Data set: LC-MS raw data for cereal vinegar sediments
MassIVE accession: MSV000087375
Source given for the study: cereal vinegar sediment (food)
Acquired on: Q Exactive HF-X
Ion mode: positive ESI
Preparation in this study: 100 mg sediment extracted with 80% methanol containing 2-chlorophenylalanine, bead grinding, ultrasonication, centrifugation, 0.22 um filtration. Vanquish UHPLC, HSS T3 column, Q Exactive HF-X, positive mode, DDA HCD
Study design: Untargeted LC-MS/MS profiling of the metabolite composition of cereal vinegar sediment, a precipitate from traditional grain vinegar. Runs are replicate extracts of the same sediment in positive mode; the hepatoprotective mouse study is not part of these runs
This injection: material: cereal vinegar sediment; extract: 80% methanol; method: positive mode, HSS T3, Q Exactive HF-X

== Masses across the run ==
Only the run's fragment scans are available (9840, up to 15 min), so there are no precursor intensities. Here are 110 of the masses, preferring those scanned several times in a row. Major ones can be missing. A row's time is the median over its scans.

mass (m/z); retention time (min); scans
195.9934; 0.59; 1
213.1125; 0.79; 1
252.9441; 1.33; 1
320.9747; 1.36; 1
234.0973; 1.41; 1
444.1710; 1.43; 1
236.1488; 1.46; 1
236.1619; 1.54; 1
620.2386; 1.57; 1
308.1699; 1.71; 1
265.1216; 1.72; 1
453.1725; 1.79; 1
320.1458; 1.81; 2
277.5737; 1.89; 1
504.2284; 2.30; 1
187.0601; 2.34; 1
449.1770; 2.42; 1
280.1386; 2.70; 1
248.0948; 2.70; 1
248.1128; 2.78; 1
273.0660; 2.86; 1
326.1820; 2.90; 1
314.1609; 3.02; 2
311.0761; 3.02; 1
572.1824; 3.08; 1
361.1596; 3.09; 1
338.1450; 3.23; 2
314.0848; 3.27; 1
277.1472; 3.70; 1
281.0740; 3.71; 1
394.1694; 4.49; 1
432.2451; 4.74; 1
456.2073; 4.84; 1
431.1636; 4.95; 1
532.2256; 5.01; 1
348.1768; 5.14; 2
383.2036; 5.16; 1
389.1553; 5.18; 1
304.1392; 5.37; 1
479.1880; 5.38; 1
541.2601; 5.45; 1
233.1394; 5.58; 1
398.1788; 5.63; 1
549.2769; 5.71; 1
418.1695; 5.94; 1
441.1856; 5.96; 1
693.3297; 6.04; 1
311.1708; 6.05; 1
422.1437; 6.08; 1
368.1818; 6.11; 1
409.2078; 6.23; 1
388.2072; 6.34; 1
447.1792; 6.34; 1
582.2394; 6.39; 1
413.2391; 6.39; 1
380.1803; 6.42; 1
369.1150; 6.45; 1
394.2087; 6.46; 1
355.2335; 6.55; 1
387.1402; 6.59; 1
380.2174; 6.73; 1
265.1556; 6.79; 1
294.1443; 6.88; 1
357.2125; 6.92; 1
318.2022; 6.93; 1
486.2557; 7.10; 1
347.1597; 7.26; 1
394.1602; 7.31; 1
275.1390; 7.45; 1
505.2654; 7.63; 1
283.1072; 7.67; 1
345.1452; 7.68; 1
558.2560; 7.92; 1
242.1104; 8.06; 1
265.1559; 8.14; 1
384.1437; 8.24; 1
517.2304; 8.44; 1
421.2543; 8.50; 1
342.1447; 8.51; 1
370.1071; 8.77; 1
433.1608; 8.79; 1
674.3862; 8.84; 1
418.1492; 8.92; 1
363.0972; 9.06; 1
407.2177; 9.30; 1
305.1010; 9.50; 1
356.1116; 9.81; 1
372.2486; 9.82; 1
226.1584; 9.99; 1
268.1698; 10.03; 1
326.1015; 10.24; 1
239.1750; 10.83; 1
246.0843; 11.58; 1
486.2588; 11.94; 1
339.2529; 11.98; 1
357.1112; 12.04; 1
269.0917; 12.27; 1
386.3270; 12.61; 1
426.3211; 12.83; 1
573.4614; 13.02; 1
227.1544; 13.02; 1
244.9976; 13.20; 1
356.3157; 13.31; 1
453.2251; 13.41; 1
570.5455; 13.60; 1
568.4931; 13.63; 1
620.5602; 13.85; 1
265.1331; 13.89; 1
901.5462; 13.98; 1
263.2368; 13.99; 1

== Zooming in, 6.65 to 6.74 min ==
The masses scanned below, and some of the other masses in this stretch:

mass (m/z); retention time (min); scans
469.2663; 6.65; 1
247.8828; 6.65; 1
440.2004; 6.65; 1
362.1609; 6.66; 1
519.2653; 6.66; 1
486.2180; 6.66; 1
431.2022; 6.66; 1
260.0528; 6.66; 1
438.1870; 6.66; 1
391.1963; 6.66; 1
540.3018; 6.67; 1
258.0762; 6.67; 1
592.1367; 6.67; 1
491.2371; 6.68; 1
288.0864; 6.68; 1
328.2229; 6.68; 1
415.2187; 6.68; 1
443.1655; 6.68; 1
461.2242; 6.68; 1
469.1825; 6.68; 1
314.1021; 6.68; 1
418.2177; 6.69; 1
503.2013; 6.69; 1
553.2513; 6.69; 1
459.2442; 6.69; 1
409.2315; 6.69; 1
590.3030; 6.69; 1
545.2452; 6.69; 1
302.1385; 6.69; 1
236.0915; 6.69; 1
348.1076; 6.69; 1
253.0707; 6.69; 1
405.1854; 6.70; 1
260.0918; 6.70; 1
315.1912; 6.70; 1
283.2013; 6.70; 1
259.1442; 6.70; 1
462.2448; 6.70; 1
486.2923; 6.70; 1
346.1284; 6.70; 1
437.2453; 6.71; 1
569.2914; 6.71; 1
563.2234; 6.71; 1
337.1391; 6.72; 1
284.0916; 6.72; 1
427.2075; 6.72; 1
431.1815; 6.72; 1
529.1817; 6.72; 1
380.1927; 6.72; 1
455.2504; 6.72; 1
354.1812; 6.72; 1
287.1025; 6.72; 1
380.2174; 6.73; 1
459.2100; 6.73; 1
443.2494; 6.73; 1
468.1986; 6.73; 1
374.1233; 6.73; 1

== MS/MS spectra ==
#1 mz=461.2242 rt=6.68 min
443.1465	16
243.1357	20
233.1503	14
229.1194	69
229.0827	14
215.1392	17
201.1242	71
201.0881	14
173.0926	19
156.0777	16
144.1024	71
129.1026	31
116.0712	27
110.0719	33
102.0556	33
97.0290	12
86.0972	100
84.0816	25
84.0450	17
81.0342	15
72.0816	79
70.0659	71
Ion formula probably C19H33N4O9+. The call may need more than this one scan. (p = 0.56).
Annotated peaks: 243.1357 C11H19N2O4+; 233.1503 C10H21N2O4+; 229.1194 C10H17N2O4+; 229.0827 C9H13N2O5+; 215.1392 C10H19N2O3+; 201.1242 C9H17N2O3+; 201.0881 C8H13N2O4+; 173.0926 C7H13N2O3+; 156.0777 C6H10N3O2+; 144.1024 C7H14NO2+; 129.1026 C6H13N2O+; 116.0712 C5H10NO2+; 110.0719 C5H8N3+; 102.0556 C4H8NO2+; 97.0290 C5H5O2+; 86.0972 C5H12N+; 84.0816 C5H10N+; 84.0450 C4H6NO+; 81.0342 C5H5O+; 72.0816 C4H10N+; 70.0659 C4H8N+

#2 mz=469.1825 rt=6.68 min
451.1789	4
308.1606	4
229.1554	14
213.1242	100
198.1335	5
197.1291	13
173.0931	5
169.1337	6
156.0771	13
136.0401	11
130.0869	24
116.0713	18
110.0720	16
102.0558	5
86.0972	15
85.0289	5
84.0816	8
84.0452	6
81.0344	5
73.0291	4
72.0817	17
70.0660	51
By mass alone: 156.0771 C6H10N3O2+, 130.0869 C6H12NO2+, 116.0713 C5H10NO2+, 110.0720 C5H8N3+, 102.0558 C4H8NO2+, 86.0972 C5H12N+, 84.0816 C5H10N+, 84.0452 C4H6NO+, 70.0660 C4H8N+. Possible markers: 110.0720 (histidine immonium), 70.0660 (proline immonium). Formula candidates: C22H25N6O6+, score 0.09.

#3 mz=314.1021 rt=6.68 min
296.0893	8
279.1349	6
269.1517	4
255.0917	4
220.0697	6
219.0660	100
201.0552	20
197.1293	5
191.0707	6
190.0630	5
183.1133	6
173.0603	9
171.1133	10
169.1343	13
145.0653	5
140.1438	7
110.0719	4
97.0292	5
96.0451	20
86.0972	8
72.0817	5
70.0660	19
C17H16NO5+; most likely C17H15NO5 as [M+H]+. No structure assigned. (p = 0.86).
Annotated peaks: 219.0660 C12H11O4+ loss of C5H5NO; 201.0552 C12H9O3+; 191.0707 C11H11O3+; 173.0603 C11H9O2+; 145.0653 C10H9O+; 97.0292 C5H5O2+; 96.0451 C5H6NO+; 70.0660 C4H8N+

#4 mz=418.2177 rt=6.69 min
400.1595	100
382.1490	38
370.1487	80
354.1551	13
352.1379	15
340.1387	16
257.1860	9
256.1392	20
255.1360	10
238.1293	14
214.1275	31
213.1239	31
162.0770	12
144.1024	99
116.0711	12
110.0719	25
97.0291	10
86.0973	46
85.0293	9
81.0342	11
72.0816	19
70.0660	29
Ion formula probably C18H32N3O8+.

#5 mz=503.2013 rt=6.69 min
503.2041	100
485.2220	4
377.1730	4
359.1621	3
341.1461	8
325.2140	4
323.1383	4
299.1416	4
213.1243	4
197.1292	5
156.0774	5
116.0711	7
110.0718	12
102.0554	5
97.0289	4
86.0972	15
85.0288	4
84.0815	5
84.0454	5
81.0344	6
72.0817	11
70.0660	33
By mass alone: 156.0774 C6H10N3O2+, 116.0711 C5H10NO2+, 110.0718 C5H8N3+, 102.0554 C4H8NO2+, 97.0289 C5H5O2+, 86.0972 C5H12N+, 85.0288 C4H5O2+, 84.0815 C5H10N+, 81.0344 C5H5O+, 72.0817 C4H10N+, 70.0660 C4H8N+. Possible markers: 110.0718 (histidine immonium), 86.0972 (leucine or isoleucine immonium), 84.0815 (lysine or pipecolate immonium). Formula candidates: C19H32N6O8P+, score 0.09.

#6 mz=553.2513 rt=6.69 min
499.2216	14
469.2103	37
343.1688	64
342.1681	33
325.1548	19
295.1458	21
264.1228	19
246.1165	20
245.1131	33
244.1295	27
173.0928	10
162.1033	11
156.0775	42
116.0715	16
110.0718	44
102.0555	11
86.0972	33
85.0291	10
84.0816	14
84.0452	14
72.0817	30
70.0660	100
Losses from the precursor: 3 H2O to 499.2216. By mass alone: 173.0928 C7H13N2O3+, 162.1033 C9H12N3+, 156.0775 C6H10N3O2+, 116.0715 C5H10NO2+, 110.0718 C5H8N3+, 102.0555 C4H8NO2+, 86.0972 C5H12N+, 85.0291 C4H5O2+, 84.0816 C5H10N+, 84.0452 C4H6NO+, 70.0660 C4H8N+. Possible markers: 110.0718 (histidine immonium), 86.0972 (leucine or isoleucine immonium), 70.0660 (proline immonium).

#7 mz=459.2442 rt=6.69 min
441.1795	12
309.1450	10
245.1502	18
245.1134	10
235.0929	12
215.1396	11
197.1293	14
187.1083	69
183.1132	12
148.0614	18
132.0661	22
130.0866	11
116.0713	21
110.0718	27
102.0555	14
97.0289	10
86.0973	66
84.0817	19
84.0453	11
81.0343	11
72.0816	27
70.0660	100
C20H35N4O8+; most likely C20H34N4O8 as [M+H]+. No structure assigned. A better scan would help confirm this. (p = 0.84).
Annotated peaks: 309.1450 C15H21N2O5+; 245.1502 C11H21N2O4+; 245.1134 C10H17N2O5+; 235.0929 C8H15N2O6+; 215.1396 C10H19N2O3+; 197.1293 C10H17N2O2+; 187.1083 C8H15N2O3+; 183.1132 C9H15N2O2+; 148.0614 C5H10NO4+; 132.0661 C5H10NO3+; 130.0866 C6H12NO2+; 116.0713 C5H10NO2+; 110.0718 C5H8N3+; 102.0555 C4H8NO2+; 97.0289 C5H5O2+; 86.0973 C5H12N+; 84.0817 C5H10N+; 84.0453 C4H6NO+; 81.0343 C5H5O+; 72.0816 C4H10N+; 70.0660 C4H8N+

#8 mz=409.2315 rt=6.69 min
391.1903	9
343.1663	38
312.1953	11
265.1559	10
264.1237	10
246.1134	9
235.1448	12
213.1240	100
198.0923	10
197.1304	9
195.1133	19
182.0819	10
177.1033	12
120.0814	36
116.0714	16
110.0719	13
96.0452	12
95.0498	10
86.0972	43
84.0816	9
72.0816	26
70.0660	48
By mass alone: 120.0814 C8H10N+, 116.0714 C5H10NO2+, 110.0719 C5H8N3+, 96.0452 C5H6NO+, 95.0498 C6H7O+, 86.0972 C5H12N+, 84.0816 C5H10N+, 72.0816 C4H10N+, 70.0660 C4H8N+. Possible markers: 120.0814 (phenylalanine immonium), 86.0972 (leucine or isoleucine immonium), 70.0660 (proline immonium).

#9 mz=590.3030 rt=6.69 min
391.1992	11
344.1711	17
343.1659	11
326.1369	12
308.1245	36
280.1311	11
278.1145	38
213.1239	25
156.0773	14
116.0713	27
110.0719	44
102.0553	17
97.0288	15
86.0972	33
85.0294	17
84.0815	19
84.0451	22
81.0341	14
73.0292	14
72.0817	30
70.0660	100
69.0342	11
Ion formula probably C29H44N5O6S+. The call may need more than this one scan. (p = 0.58).
Annotated peaks: 391.1992 C19H27N4O5+; 344.1711 C14H24N4O6+•; 326.1369 C14H20N3O6+; 280.1311 C13H18N3O4+; 278.1145 C13H16N3O4+; 213.1239 C10H17N2O3+; 156.0773 C6H10N3O2+; 116.0713 C5H10NO2+; 110.0719 C5H8N3+; 102.0553 C4H8NO2+; 97.0288 C5H5O2+; 86.0972 C5H12N+; 85.0294 C4H5O2+; 84.0815 C5H10N+; 84.0451 C4H6NO+; 81.0341 C5H5O+; 73.0292 C3H5O2+; 72.0817 C4H10N+; 70.0660 C4H8N+; 69.0342 C4H5O+

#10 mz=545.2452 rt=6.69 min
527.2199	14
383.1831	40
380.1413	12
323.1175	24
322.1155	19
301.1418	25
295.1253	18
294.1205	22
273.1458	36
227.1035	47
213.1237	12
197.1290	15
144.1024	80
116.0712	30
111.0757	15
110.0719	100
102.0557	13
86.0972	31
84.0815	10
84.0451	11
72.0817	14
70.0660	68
Ion formula probably C23H37N4O11+. (p = 0.56).
Annotated peaks: 383.1831 C18H27N2O7+; 322.1155 C12H20NO9+; 301.1418 C13H21N2O6+; 294.1205 C11H20NO8+; 273.1458 C12H21N2O5+; 227.1035 C10H15N2O4+; 213.1237 C10H17N2O3+; 197.1290 C10H17N2O2+; 144.1024 C7H14NO2+; 116.0712 C5H10NO2+; 110.0719 C5H8N3+; 102.0557 C4H8NO2+; 86.0972 C5H12N+; 84.0815 C5H10N+; 84.0451 C4H6NO+; 72.0817 C4H10N+; 70.0660 C4H8N+

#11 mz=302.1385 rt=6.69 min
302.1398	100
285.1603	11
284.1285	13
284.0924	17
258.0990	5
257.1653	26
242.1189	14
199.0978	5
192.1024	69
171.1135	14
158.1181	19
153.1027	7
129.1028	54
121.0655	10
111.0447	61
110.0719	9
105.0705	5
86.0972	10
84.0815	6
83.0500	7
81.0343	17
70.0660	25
Ion formula probably C17H20NO4+. (p = 0.82).
Annotated peaks: 302.1398 precursor; 284.1285 C17H18NO3+ loss of H2O; 242.1189 C15H16NO2+ loss of C2H4O2; 199.0978 C10H15O4+; 192.1024 C11H14NO2+; 121.0655 C8H9O+; 111.0447 C6H7O2+; 105.0705 C8H9+; 86.0972 C5H12N+; 84.0815 C5H10N+; 83.0500 C5H7O+; 81.0343 C5H5O+; 70.0660 C4H8N+

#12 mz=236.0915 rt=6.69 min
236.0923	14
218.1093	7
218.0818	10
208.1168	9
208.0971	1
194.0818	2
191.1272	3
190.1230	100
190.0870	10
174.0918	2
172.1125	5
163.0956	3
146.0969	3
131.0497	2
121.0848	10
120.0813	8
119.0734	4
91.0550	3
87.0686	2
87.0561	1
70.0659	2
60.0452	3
Ion formula probably C12H14NO4+. Some main peaks are unassigned, so the spectrum may be mixed.

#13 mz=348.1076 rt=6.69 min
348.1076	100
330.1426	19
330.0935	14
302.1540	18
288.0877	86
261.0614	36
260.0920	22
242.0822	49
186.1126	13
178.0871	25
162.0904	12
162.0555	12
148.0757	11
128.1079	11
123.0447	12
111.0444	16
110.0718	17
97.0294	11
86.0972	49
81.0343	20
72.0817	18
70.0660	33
Ion formula probably C17H18NO7+. (p = 0.73).
Annotated peaks: 348.1076 precursor; 288.0877 C15H14NO5+ loss of C2H4O2; 260.0920 C14H14NO4+ loss of C3H4O3; 242.0822 C14H12NO3+; 178.0871 C10H12NO2+; 162.0555 C9H8NO2+; 148.0757 C9H10NO+; 123.0447 C7H7O2+; 111.0444 C6H7O2+; 97.0294 C5H5O2+; 86.0972 C5H12N+; 81.0343 C5H5O+; 72.0817 C4H10N+; 70.0660 C4H8N+

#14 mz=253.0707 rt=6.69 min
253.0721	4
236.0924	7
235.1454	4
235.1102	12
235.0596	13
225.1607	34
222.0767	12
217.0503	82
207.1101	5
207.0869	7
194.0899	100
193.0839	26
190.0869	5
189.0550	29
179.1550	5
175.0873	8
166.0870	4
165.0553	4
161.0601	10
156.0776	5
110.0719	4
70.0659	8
C12H13O6+; most likely C12H12O6 as [M+H]+. No structure assigned.

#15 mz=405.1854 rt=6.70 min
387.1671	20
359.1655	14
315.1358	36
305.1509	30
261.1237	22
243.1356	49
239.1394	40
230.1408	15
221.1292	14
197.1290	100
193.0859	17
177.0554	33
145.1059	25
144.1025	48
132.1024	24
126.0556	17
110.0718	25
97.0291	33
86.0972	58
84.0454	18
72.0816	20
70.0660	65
By mass alone: 144.1025 C7H14NO2+, 132.1024 C6H14NO2+, 126.0556 C6H8NO2+, 110.0718 C5H8N3+, 97.0291 C5H5O2+, 86.0972 C5H12N+, 72.0816 C4H10N+, 70.0660 C4H8N+. Possible markers: 110.0718 (histidine immonium), 86.0972 (leucine or isoleucine immonium), 70.0660 (proline immonium).

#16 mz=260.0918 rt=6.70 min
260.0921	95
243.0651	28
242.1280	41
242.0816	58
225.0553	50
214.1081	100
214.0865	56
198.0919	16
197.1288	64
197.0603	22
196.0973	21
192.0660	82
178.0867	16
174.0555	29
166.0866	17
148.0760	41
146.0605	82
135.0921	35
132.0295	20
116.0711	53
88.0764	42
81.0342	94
C14H14NO4+; most likely C14H13NO4 as [M+H]+. No structure assigned. (p = 0.84).
Annotated peaks: 260.0921 precursor; 242.0816 C14H12NO3+ loss of H2O; 225.0553 C14H9O3+ loss of H2O + NH3; 214.0865 C13H12NO2+ loss of CH2O2; 198.0919 C13H12NO+ loss of CH2O3; 197.0603 C13H9O2+ loss of CH5NO2; 192.0660 C10H10NO3+ loss of C4H4O; 178.0867 C10H12NO2+ loss of C4H2O2; 174.0555 C10H8NO2+ loss of C4H6O2; 148.0760 C9H10NO+; 146.0605 C9H8NO+; 132.0295 C4H6NO4+; 81.0342 C5H5O+

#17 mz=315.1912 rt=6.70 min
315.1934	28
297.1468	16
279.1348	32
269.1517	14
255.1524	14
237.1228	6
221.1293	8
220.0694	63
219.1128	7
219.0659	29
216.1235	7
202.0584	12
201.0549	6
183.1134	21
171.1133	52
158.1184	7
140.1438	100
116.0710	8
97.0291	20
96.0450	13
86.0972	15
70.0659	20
Losses from the precursor: C2H6O to 269.1517. By mass alone: 171.1133 C8H15N2O2+, 158.1184 C8H16NO2+, 140.1438 C9H18N+, 116.0710 C5H10NO2+, 97.0291 C5H5O2+, 96.0450 C5H6NO+, 86.0972 C5H12N+, 70.0659 C4H8N+. Possible markers: 70.0659 (proline immonium).

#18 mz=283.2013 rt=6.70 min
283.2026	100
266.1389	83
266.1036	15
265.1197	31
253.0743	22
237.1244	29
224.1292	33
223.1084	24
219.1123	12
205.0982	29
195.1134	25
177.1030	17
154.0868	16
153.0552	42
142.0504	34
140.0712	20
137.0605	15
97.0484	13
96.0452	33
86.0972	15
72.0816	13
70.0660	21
Losses from the precursor: C3H9N to 224.1292. By mass alone: 154.0868 C8H12NO2+, 153.0552 C8H9O3+, 142.0504 C6H8NO3+, 140.0712 C7H10NO2+, 137.0605 C8H9O2+, 96.0452 C5H6NO+, 86.0972 C5H12N+, 72.0816 C4H10N+, 70.0660 C4H8N+. Possible markers: 86.0972 (leucine or isoleucine immonium), 70.0660 (proline immonium).

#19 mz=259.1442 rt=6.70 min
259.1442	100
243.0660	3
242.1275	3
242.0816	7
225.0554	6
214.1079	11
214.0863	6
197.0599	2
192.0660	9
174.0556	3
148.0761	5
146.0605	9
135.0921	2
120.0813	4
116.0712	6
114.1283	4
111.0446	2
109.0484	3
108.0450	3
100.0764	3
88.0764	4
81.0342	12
Ion formula probably C15H19N2O2+. Possibly formed in the source. (p = 0.63).
Annotated peaks: 259.1442 precursor; 214.0863 C13H12NO2+ loss of C2H7N; 174.0556 C10H8NO2+ loss of C5H11N; 148.0761 C9H10NO+; 146.0605 C9H8NO+; 135.0921 C8H11N2+; 120.0813 C8H10N+; 116.0712 C5H10NO2+; 111.0446 C6H7O2+; 108.0450 C6H6NO+; 100.0764 C5H10NO+; 88.0764 C4H10NO+; 81.0342 C5H5O+

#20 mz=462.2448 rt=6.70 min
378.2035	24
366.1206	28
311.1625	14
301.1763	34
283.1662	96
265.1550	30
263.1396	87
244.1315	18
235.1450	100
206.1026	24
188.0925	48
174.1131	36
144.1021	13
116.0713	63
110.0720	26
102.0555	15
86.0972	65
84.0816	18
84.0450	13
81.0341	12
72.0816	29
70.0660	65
C20H36N3O9+; most likely C20H35N3O9 as [M+H]+. No structure assigned. (p = 0.70).
Annotated peaks: 378.2035 C19H28N3O5+; 311.1625 C15H23N2O5+; 301.1763 C14H25N2O5+; 283.1662 C14H23N2O4+; 265.1550 C14H21N2O3+; 235.1450 C13H19N2O2+; 206.1026 C8H16NO5+; 188.0925 C8H14NO4+; 174.1131 C8H16NO3+; 144.1021 C7H14NO2+; 116.0713 C5H10NO2+; 110.0720 C5H8N3+; 102.0555 C4H8NO2+; 86.0972 C5H12N+; 84.0816 C5H10N+; 84.0450 C4H6NO+; 81.0341 C5H5O+; 72.0816 C4H10N+; 70.0660 C4H8N+

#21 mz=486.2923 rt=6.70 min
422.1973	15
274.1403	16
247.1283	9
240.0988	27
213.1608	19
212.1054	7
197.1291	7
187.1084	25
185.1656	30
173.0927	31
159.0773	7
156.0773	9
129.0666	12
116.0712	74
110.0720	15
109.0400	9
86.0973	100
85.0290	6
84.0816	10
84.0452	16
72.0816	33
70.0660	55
C22H40N5O7+; most likely C22H39N5O7 as [M+H]+. No structure assigned. (p = 0.99). Class: Polypeptides.
Annotated peaks: 274.1403 C11H20N3O5+; 240.0988 C10H14N3O4+; 213.1608 C11H21N2O2+; 197.1291 C10H17N2O2+; 187.1084 C8H15N2O3+; 185.1656 C10H21N2O+; 173.0927 C7H13N2O3+; 159.0773 C6H11N2O3+; 156.0773 C6H10N3O2+; 129.0666 C5H9N2O2+; 116.0712 C5H10NO2+; 110.0720 C5H8N3+; 109.0400 C5H5N2O+; 86.0973 C5H12N+; 85.0290 C4H5O2+; 84.0816 C5H10N+; 84.0452 C4H6NO+; 72.0816 C4H10N+; 70.0660 C4H8N+

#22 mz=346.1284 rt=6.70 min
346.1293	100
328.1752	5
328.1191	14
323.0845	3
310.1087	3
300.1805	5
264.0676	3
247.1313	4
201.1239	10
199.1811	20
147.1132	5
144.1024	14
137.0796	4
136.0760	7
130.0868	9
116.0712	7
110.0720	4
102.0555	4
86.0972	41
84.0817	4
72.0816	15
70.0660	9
Ion formula probably C18H20NO6+. This ion alone may not settle the call. (p = 0.56).
Annotated peaks: 346.1293 precursor; 328.1191 C18H18NO5+ loss of H2O; 310.1087 C18H16NO4+ loss of 2 H2O; 264.0676 C16H10NO3+; 144.1024 C7H14NO2+; 136.0760 C8H10NO+; 130.0868 C6H12NO2+; 116.0712 C5H10NO2+; 102.0555 C4H8NO2+; 86.0972 C5H12N+; 84.0817 C5H10N+; 72.0816 C4H10N+; 70.0660 C4H8N+

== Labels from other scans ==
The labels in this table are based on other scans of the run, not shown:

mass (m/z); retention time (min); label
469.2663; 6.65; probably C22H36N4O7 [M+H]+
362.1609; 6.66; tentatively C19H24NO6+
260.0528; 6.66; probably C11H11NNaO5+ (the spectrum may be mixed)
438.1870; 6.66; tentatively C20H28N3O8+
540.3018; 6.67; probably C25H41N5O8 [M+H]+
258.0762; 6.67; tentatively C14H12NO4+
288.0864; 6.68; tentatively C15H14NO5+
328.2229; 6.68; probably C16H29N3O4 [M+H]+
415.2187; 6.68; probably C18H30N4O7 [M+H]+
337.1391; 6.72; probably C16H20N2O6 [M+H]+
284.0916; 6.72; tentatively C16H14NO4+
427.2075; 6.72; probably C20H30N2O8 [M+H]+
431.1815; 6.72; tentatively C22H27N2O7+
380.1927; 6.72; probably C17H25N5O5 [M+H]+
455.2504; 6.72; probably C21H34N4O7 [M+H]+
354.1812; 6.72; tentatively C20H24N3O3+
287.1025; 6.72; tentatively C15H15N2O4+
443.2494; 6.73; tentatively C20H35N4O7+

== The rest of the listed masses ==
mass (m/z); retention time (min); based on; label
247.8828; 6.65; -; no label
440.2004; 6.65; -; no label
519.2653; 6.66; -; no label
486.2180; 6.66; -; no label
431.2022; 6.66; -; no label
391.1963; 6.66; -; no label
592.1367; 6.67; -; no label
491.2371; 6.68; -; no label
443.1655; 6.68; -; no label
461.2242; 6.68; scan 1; tentatively C19H33N4O9+
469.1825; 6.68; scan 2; no label
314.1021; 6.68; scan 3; probably C17H15NO5 [M+H]+
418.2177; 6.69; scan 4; tentatively C18H32N3O8+
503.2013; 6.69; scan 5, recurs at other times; no label (perhaps background, or a peak's tail)
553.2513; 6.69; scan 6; no label
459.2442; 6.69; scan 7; probably C20H34N4O8 [M+H]+
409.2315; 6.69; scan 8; no label
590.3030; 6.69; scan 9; tentatively C29H44N5O6S+
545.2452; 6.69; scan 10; tentatively C23H37N4O11+
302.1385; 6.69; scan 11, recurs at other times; tentatively C17H20NO4+ (perhaps background, or a peak's tail)
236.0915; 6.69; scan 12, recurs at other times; tentatively C12H14NO4+ (the spectrum may be mixed) (perhaps background, or a peak's tail)
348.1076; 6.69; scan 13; tentatively C17H18NO7+
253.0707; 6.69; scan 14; probably C12H12O6 [M+H]+
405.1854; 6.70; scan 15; no label
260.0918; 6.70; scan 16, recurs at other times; probably C14H13NO4 [M+H]+ (perhaps background, or a peak's tail)
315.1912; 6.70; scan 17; no label
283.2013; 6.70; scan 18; no label
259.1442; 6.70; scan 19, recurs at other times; tentatively C15H19N2O2+ (perhaps background, or a peak's tail)
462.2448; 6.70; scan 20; probably C20H35N3O9 [M+H]+
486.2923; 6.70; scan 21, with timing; probably [M+NH4]+ of the molecule that gives 469.2663 (C22H36N4O7)
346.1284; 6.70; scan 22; tentatively C18H20NO6+
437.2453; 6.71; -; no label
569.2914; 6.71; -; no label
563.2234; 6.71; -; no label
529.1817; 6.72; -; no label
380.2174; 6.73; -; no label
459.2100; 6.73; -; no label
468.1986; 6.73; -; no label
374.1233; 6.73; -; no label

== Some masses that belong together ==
- At 6.65 min, 2 masses probably come from one molecule, C22H36N4O7: 469.2663 [M+H]+ and 486.2923 [M+NH4]+.